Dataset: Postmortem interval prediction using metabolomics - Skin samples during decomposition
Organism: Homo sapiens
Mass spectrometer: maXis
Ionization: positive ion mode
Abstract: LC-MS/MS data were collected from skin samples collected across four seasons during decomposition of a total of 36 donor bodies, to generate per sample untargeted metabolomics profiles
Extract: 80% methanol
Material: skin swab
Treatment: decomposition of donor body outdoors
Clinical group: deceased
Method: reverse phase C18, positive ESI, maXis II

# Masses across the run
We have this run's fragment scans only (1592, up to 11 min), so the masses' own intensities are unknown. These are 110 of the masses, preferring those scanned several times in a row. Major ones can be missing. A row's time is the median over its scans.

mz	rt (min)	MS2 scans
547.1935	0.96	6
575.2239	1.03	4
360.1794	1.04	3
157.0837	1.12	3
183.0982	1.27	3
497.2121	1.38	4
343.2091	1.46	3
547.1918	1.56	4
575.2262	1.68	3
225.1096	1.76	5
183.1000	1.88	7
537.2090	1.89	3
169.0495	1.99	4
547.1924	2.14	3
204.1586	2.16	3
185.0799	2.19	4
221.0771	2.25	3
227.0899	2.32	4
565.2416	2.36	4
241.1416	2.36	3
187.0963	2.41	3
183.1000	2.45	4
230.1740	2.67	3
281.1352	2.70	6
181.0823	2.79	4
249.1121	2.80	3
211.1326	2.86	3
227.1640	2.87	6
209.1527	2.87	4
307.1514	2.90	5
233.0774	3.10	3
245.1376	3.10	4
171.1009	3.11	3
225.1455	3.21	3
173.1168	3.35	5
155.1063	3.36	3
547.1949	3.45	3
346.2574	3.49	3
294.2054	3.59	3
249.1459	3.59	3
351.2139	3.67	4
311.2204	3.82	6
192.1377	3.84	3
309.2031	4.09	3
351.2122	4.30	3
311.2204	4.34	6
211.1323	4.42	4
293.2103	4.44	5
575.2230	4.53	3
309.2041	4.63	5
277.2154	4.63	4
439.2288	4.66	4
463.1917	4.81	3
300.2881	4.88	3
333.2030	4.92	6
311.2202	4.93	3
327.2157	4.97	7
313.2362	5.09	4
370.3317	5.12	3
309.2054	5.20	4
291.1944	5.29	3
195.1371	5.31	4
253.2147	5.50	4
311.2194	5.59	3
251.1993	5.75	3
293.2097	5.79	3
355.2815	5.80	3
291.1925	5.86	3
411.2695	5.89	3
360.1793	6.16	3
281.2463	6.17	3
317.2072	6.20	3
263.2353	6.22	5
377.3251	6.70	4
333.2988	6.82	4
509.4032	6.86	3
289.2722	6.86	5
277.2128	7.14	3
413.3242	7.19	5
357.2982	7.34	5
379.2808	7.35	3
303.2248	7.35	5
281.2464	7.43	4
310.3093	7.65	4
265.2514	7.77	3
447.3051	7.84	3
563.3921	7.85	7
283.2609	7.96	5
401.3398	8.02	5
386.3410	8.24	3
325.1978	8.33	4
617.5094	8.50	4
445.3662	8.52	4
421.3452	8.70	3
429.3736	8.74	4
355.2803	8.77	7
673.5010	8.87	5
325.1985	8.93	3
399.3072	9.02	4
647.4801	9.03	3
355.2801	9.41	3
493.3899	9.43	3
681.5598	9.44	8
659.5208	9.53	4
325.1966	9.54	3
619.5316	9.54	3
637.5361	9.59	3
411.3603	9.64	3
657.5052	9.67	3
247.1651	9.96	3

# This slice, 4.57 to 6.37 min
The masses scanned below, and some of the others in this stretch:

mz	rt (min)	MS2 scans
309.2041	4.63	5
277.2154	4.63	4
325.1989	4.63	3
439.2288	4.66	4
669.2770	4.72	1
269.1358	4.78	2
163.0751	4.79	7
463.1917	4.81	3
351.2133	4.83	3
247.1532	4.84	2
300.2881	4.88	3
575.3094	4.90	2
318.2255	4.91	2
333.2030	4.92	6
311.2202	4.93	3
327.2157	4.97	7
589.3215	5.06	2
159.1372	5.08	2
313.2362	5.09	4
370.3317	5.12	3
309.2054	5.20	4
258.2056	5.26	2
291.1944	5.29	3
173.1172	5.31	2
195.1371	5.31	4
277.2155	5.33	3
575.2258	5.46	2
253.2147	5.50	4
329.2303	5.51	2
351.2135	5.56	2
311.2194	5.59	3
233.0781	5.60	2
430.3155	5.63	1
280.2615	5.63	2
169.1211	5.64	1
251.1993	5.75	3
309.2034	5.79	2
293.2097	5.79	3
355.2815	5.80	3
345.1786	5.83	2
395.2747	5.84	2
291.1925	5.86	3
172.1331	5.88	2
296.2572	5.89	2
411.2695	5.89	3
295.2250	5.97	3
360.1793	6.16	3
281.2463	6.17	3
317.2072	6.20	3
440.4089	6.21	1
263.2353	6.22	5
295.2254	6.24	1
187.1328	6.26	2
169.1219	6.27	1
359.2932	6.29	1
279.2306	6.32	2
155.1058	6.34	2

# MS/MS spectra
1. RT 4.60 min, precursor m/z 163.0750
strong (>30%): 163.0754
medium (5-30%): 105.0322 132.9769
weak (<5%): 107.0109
Best ion formula, uncertain: C10H11O2+.
Chance of each structure for C10H10O2 [M+H]+:
Benzoylacetone, CC(=O)CC(=O)c1ccccc1 (0.25)
Allyl benzoate, C=CCOC(=O)c1ccccc1 (0.07)
[6-(2-methoxyethenyl)cyclohexa-2,4-dien-1-ylidene]methanone, COC=CC1C=CC=CC1=C=O (0.06)
something else (0.62)
Peak assignments:
163.0754: precursor
105.0322: C7H5O+ (loss of C3H6O)

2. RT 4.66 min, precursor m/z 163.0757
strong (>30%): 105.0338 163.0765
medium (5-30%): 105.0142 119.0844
Composition C10H11O2+; not identified further. Possibly formed in the source.
Peak assignments:
163.0765: precursor
119.0844: C9H11+ (loss of CO2)
105.0338: C7H5O+ (loss of C3H6O)

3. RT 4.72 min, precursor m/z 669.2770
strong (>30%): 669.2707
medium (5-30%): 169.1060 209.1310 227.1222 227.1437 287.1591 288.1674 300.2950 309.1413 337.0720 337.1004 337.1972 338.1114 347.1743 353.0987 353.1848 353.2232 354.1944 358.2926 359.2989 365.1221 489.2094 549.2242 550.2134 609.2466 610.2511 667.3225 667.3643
Best formula C36H39F3N2O7 as [M+H]+; not identified further.

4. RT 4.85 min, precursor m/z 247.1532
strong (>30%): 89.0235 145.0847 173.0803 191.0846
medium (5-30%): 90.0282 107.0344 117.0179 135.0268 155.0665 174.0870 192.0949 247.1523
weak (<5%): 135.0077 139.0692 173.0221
Likely formula C12H22O5 ([M+H]+, ion C12H23O5+).
Chance of each structure for C12H22O5 [M+H]+:
dibutyl (s)-malate, CCCCOC(=O)CC(O)C(=O)OCCCC (0.21)
butyl 2-(2-butoxy-2-oxoethoxy)acetate, CCCCOC(=O)COCC(=O)OCCCC (0.05)
something else (0.74)
Peak assignments:
247.1523: precursor
173.0803: C8H13O4+ (loss of C4H10O)
145.0847: C7H13O3+
117.0179: C4H5O4+
107.0344: C3H7O4+
89.0235: C3H5O3+

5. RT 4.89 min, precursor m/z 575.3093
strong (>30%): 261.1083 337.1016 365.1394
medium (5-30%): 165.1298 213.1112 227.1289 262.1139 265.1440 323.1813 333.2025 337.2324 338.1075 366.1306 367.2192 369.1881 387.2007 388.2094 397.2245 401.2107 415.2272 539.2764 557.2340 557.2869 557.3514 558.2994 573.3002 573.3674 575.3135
Best ion formula, uncertain: C28H47O12+. This scan alone may not settle the call. Some main peaks are unassigned, so the spectrum may be mixed.

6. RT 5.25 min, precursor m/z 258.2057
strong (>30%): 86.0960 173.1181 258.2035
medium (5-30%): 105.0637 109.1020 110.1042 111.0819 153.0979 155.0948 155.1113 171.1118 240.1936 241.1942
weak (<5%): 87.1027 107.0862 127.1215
Likely formula C14H27NO3 ([M+H]+, ion C14H28NO3+).
Peak assignments:
258.2035: precursor
240.1936: C14H26NO2+ (loss of H2O)
173.1181: C9H17O3+ (loss of C5H11N)
111.0819: C7H11O+
109.1020: C8H13+
107.0862: C8H11+
86.0960: C5H12N+

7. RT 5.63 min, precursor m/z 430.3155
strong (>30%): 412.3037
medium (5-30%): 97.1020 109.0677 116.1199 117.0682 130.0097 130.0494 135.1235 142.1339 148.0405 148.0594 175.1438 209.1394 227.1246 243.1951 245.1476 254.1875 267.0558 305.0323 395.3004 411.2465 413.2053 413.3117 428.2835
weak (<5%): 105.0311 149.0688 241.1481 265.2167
Best ion formula, uncertain: C23H44NO6+.
Peak assignments:
412.3037: C23H42NO5+ (loss of H2O)
265.2167: C17H29O2+
243.1951: C14H27O3+
209.1394: C9H21O5+
148.0594: C5H10NO4+
148.0405: C8H6NO2+
130.0494: C5H8NO3+
117.0682: C9H9+
97.1020: C7H13+

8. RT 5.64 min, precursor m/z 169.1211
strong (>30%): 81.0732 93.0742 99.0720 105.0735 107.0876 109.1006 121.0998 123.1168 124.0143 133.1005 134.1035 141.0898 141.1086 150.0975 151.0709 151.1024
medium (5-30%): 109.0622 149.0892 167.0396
Likely formula C10H16O2 ([M+H]+, ion C10H17O2+). Some main peaks are unassigned, so the spectrum may be mixed.

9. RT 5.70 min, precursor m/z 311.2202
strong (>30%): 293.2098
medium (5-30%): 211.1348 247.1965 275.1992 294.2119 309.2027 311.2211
Composition C18H31O4+; not identified further.
Peak assignments:
311.2211: precursor
293.2098: C18H29O3+ (loss of H2O)
275.1992: C18H27O2+ (loss of 2 H2O)
211.1348: C12H19O3+

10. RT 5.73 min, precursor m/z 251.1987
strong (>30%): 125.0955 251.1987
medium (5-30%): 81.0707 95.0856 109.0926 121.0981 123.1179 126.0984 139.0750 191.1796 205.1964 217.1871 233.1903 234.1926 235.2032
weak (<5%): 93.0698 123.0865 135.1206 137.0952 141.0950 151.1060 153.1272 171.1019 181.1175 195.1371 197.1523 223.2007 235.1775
Composition C16H27O2+; not identified further.
Peak assignments:
251.1987: precursor
233.1903: C16H25O+ (loss of H2O)
205.1964: C15H25+ (loss of CH2O2)
197.1523: C12H21O2+ (loss of C4H6)
195.1371: C12H19O2+ (loss of C4H8)
191.1796: C14H23+ (loss of C2H4O2)
153.1272: C10H17O+ (loss of C6H10O)
139.0750: C8H11O2+
137.0952: C9H13O+
125.0955: C8H13O+
123.1179: C9H15+
95.0856: C7H11+
93.0698: C7H9+
81.0707: C6H9+

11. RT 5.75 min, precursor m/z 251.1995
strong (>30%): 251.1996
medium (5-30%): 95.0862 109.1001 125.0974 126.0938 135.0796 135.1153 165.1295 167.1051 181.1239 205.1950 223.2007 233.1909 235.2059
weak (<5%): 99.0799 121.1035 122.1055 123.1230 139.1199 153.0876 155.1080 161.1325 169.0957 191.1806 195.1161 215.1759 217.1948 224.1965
Composition C16H27O2+; not identified further.
Peak assignments:
251.1996: precursor
233.1909: C16H25O+ (loss of H2O)
205.1950: C15H25+ (loss of CH2O2)
191.1806: C14H23+ (loss of C2H4O2)
181.1239: C11H17O2+ (loss of C5H10)
167.1051: C10H15O2+ (loss of C6H12)
161.1325: C12H17+ (loss of C4H10O2)
155.1080: C9H15O2+ (loss of C7H12)
135.1153: C10H15+
135.0796: C9H11O+
125.0974: C8H13O+
109.1001: C8H13+
99.0799: C6H11O+
95.0862: C7H11+

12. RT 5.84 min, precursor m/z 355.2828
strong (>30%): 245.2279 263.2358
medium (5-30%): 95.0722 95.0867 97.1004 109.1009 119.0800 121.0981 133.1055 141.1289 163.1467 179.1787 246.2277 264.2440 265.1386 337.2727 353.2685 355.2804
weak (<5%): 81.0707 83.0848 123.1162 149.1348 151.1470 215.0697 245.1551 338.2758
Composition C21H39O4+; not identified further.
Peak assignments:
355.2804: precursor
337.2727: C21H37O3+ (loss of H2O)
263.2358: C18H31O+ (loss of C3H8O3)
245.2279: C18H29+
179.1787: C13H23+
163.1467: C12H19+
151.1470: C11H19+
141.1289: C9H17O+
123.1162: C9H15+
109.1009: C8H13+
97.1004: C7H13+
95.0867: C7H11+
83.0848: C6H11+
81.0707: C6H9+

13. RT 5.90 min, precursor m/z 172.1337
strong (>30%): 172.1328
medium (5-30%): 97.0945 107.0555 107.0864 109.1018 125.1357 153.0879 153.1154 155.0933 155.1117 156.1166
Composition C9H18NO2+; not identified further. This scan alone may not settle the call.

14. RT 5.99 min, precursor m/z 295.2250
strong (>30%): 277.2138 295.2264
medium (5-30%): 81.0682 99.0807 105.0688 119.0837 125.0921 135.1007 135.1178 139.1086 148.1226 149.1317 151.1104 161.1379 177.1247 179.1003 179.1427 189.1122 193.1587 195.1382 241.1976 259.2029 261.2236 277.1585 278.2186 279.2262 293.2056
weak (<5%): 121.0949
Composition C18H31O3+; not identified further.
Peak assignments:
295.2264: precursor
277.2138: C18H29O2+ (loss of H2O)
259.2029: C18H27O+ (loss of 2 H2O)
241.1976: C18H25+ (loss of 3 H2O)
195.1382: C12H19O2+
193.1587: C13H21O+
179.1427: C12H19O+
151.1104: C10H15O+
149.1317: C11H17+
135.1178: C10H15+
135.1007: C6H15O3+
105.0688: C8H9+
99.0807: C6H11O+
81.0682: C6H9+

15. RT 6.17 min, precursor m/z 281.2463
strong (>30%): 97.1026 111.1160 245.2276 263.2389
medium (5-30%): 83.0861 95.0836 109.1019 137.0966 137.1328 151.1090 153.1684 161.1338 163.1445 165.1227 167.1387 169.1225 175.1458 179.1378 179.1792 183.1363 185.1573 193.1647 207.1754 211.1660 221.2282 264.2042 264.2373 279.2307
Composition C18H33O2+; not identified further.
Peak assignments:
263.2389: C18H31O+ (loss of H2O)
245.2276: C18H29+ (loss of 2 H2O)
221.2282: C16H29+ (loss of C2H4O2)
207.1754: C14H23O+ (loss of C4H10O)
183.1363: C11H19O2+ (loss of C7H14)
179.1792: C13H23+
169.1225: C10H17O2+
137.1328: C10H17+
137.0966: C9H13O+
111.1160: C8H15+
109.1019: C8H13+
97.1026: C7H13+
83.0861: C6H11+

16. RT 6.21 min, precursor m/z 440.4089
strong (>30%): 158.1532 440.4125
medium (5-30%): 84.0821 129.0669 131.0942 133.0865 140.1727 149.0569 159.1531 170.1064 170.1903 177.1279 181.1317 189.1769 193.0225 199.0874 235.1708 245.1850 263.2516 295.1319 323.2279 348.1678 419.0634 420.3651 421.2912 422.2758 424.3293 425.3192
Best ion formula, uncertain: C27H54NO3+.

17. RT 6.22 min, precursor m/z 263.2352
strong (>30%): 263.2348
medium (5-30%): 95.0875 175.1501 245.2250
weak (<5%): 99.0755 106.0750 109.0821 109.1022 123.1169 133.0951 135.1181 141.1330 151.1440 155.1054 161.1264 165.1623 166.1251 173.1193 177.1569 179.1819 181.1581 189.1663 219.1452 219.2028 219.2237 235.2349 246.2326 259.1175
Composition C18H31O+; not identified further.
Peak assignments:
263.2348: precursor
245.2250: C18H29+ (loss of H2O)
181.1581: C12H21O+ (loss of C6H10)
175.1501: C13H19+ (loss of C5H12O)
165.1623: C12H21+ (loss of C6H10O)
135.1181: C10H15+
123.1169: C9H15+
109.1022: C8H13+

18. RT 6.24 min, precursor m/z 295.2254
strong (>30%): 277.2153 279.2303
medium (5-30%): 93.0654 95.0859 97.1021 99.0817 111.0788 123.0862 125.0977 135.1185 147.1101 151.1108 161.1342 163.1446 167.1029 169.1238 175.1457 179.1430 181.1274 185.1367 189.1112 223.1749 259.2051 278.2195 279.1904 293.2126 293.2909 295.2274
Composition C18H31O3+; not identified further.
Peak assignments:
295.2274: precursor
277.2153: C18H29O2+ (loss of H2O)
259.2051: C18H27O+ (loss of 2 H2O)
179.1430: C12H19O+
169.1238: C10H17O2+
161.1342: C12H17+
151.1108: C10H15O+
135.1185: C10H15+
125.0977: C8H13O+
111.0788: C7H11O+
99.0817: C6H11O+
97.1021: C7H13+
95.0859: C7H11+

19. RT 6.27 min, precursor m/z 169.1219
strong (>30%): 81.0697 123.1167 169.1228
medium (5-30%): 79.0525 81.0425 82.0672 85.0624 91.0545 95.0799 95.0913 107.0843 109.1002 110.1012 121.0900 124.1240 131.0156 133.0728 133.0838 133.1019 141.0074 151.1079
Composition C10H17O2+; not identified further.
Chance of each structure for C10H16O2 [M+H]+:
jasmolactone, CC=CCCC1CCCC(=O)O1 (0.17)
CC1COC(=O)C2C(C)CCC12 (0.07)
Geranic acid, CC(C)=CCCC(C)=CC(=O)O (0.04)
cicrotoic acid, CC(=CC(=O)O)C1CCCCC1 (0.04)
something else (0.68)
Peak assignments:
169.1228: precursor
133.1019: C10H13+ (loss of 2 H2O)
123.1167: C9H15+ (loss of CH2O2)
109.1002: C8H13+ (loss of C2H4O2)
107.0843: C8H11+ (loss of C2H6O2)
91.0545: C7H7+
81.0697: C6H9+ (loss of C4H8O2)
79.0525: C6H7+ (loss of C4H10O2)

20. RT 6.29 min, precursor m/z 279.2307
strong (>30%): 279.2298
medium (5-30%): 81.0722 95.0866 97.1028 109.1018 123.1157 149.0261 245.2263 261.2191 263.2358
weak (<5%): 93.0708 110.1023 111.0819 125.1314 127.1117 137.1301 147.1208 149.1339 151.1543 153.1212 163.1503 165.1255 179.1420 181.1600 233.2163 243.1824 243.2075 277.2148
Composition C18H31O2+; not identified further.
Peak assignments:
279.2298: precursor
261.2191: C18H29O+ (loss of H2O)
181.1600: C12H21O+ (loss of C6H10O)
179.1420: C12H19O+
149.1339: C11H17+
127.1117: C8H15O+
125.1314: C9H17+
123.1157: C9H15+
111.0819: C7H11O+
109.1018: C8H13+
97.1028: C7H13+
95.0866: C7H11+
93.0708: C7H9+

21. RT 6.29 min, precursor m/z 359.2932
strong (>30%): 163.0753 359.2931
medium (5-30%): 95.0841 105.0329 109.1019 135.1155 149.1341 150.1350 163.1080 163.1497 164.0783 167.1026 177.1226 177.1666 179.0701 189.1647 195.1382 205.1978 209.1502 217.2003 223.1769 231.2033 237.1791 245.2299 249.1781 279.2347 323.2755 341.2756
Best ion formula, uncertain: C24H39O2+.
Peak assignments:
359.2931: precursor
323.2755: C24H35+ (loss of 2 H2O)
279.2347: C18H31O2+ (loss of C6H8)
195.1382: C12H19O2+
189.1647: C14H21+
163.1497: C12H19+
163.0753: C10H11O2+
149.1341: C11H17+
135.1155: C10H15+
109.1019: C8H13+
105.0329: C7H5O+
95.0841: C7H11+

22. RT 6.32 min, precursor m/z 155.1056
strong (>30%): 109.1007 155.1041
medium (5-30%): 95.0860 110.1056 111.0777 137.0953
Composition C9H15O2+; not identified further.
Peak assignments:
137.0953: C9H13O+ (loss of H2O)
109.1007: C8H13+ (loss of CH2O2)
95.0860: C7H11+ (loss of C2H4O2)

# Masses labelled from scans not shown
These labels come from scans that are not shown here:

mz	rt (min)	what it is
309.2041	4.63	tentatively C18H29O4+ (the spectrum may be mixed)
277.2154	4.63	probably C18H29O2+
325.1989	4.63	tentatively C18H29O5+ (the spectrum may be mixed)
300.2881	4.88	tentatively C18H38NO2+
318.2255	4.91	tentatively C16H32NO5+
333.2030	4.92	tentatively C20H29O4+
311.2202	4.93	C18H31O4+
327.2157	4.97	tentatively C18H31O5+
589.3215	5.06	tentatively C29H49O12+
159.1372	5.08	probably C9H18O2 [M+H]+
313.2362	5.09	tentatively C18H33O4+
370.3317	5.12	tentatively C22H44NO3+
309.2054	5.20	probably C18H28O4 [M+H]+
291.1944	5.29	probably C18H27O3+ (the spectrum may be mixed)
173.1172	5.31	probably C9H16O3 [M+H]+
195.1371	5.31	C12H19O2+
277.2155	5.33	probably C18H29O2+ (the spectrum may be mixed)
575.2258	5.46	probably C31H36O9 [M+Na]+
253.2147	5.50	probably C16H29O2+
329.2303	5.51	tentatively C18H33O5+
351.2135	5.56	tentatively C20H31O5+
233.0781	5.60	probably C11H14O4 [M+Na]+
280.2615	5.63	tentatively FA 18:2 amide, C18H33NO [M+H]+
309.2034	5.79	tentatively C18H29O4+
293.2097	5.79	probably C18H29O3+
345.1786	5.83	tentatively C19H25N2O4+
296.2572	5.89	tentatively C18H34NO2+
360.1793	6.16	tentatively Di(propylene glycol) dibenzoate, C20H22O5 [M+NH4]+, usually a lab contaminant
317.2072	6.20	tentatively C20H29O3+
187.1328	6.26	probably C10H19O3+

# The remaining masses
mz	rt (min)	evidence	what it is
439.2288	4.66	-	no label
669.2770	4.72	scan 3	probably C36H39F3N2O7 [M+H]+
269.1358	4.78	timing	probably [M+Na]+ of the molecule that gives 247.1532 (C12H22O5)
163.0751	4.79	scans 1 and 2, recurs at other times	tentatively C10H11O2+ (perhaps background, or a peak's tail)
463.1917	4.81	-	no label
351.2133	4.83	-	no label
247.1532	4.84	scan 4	probably C12H22O5 [M+H]+
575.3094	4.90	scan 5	tentatively C28H47O12+ (the spectrum may be mixed)
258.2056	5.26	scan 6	probably C14H27NO3 [M+H]+
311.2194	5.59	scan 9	C18H31O4+
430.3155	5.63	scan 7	tentatively C23H44NO6+
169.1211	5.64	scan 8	probably C10H16O2 [M+H]+ (the spectrum may be mixed)
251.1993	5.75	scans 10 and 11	C16H27O2+
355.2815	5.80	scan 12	C21H39O4+
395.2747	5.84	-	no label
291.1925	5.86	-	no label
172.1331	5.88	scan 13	probably C9H18NO2+
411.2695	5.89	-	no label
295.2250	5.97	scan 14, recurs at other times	C18H31O3+ (perhaps background, or a peak's tail)
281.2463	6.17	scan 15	C18H33O2+
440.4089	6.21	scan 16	tentatively C27H54NO3+
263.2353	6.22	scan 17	C18H31O+
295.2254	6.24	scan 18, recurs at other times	C18H31O3+ (perhaps background, or a peak's tail)
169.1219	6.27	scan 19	C10H17O2+
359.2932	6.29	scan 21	tentatively C24H39O2+
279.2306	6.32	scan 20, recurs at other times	C18H31O2+ (perhaps background, or a peak's tail)
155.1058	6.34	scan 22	C9H15O2+

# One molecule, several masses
- At 4.84 min, 2 masses probably come from one molecule, C12H22O5: 247.1532 [M+H]+ and 269.1358 [M+Na]+.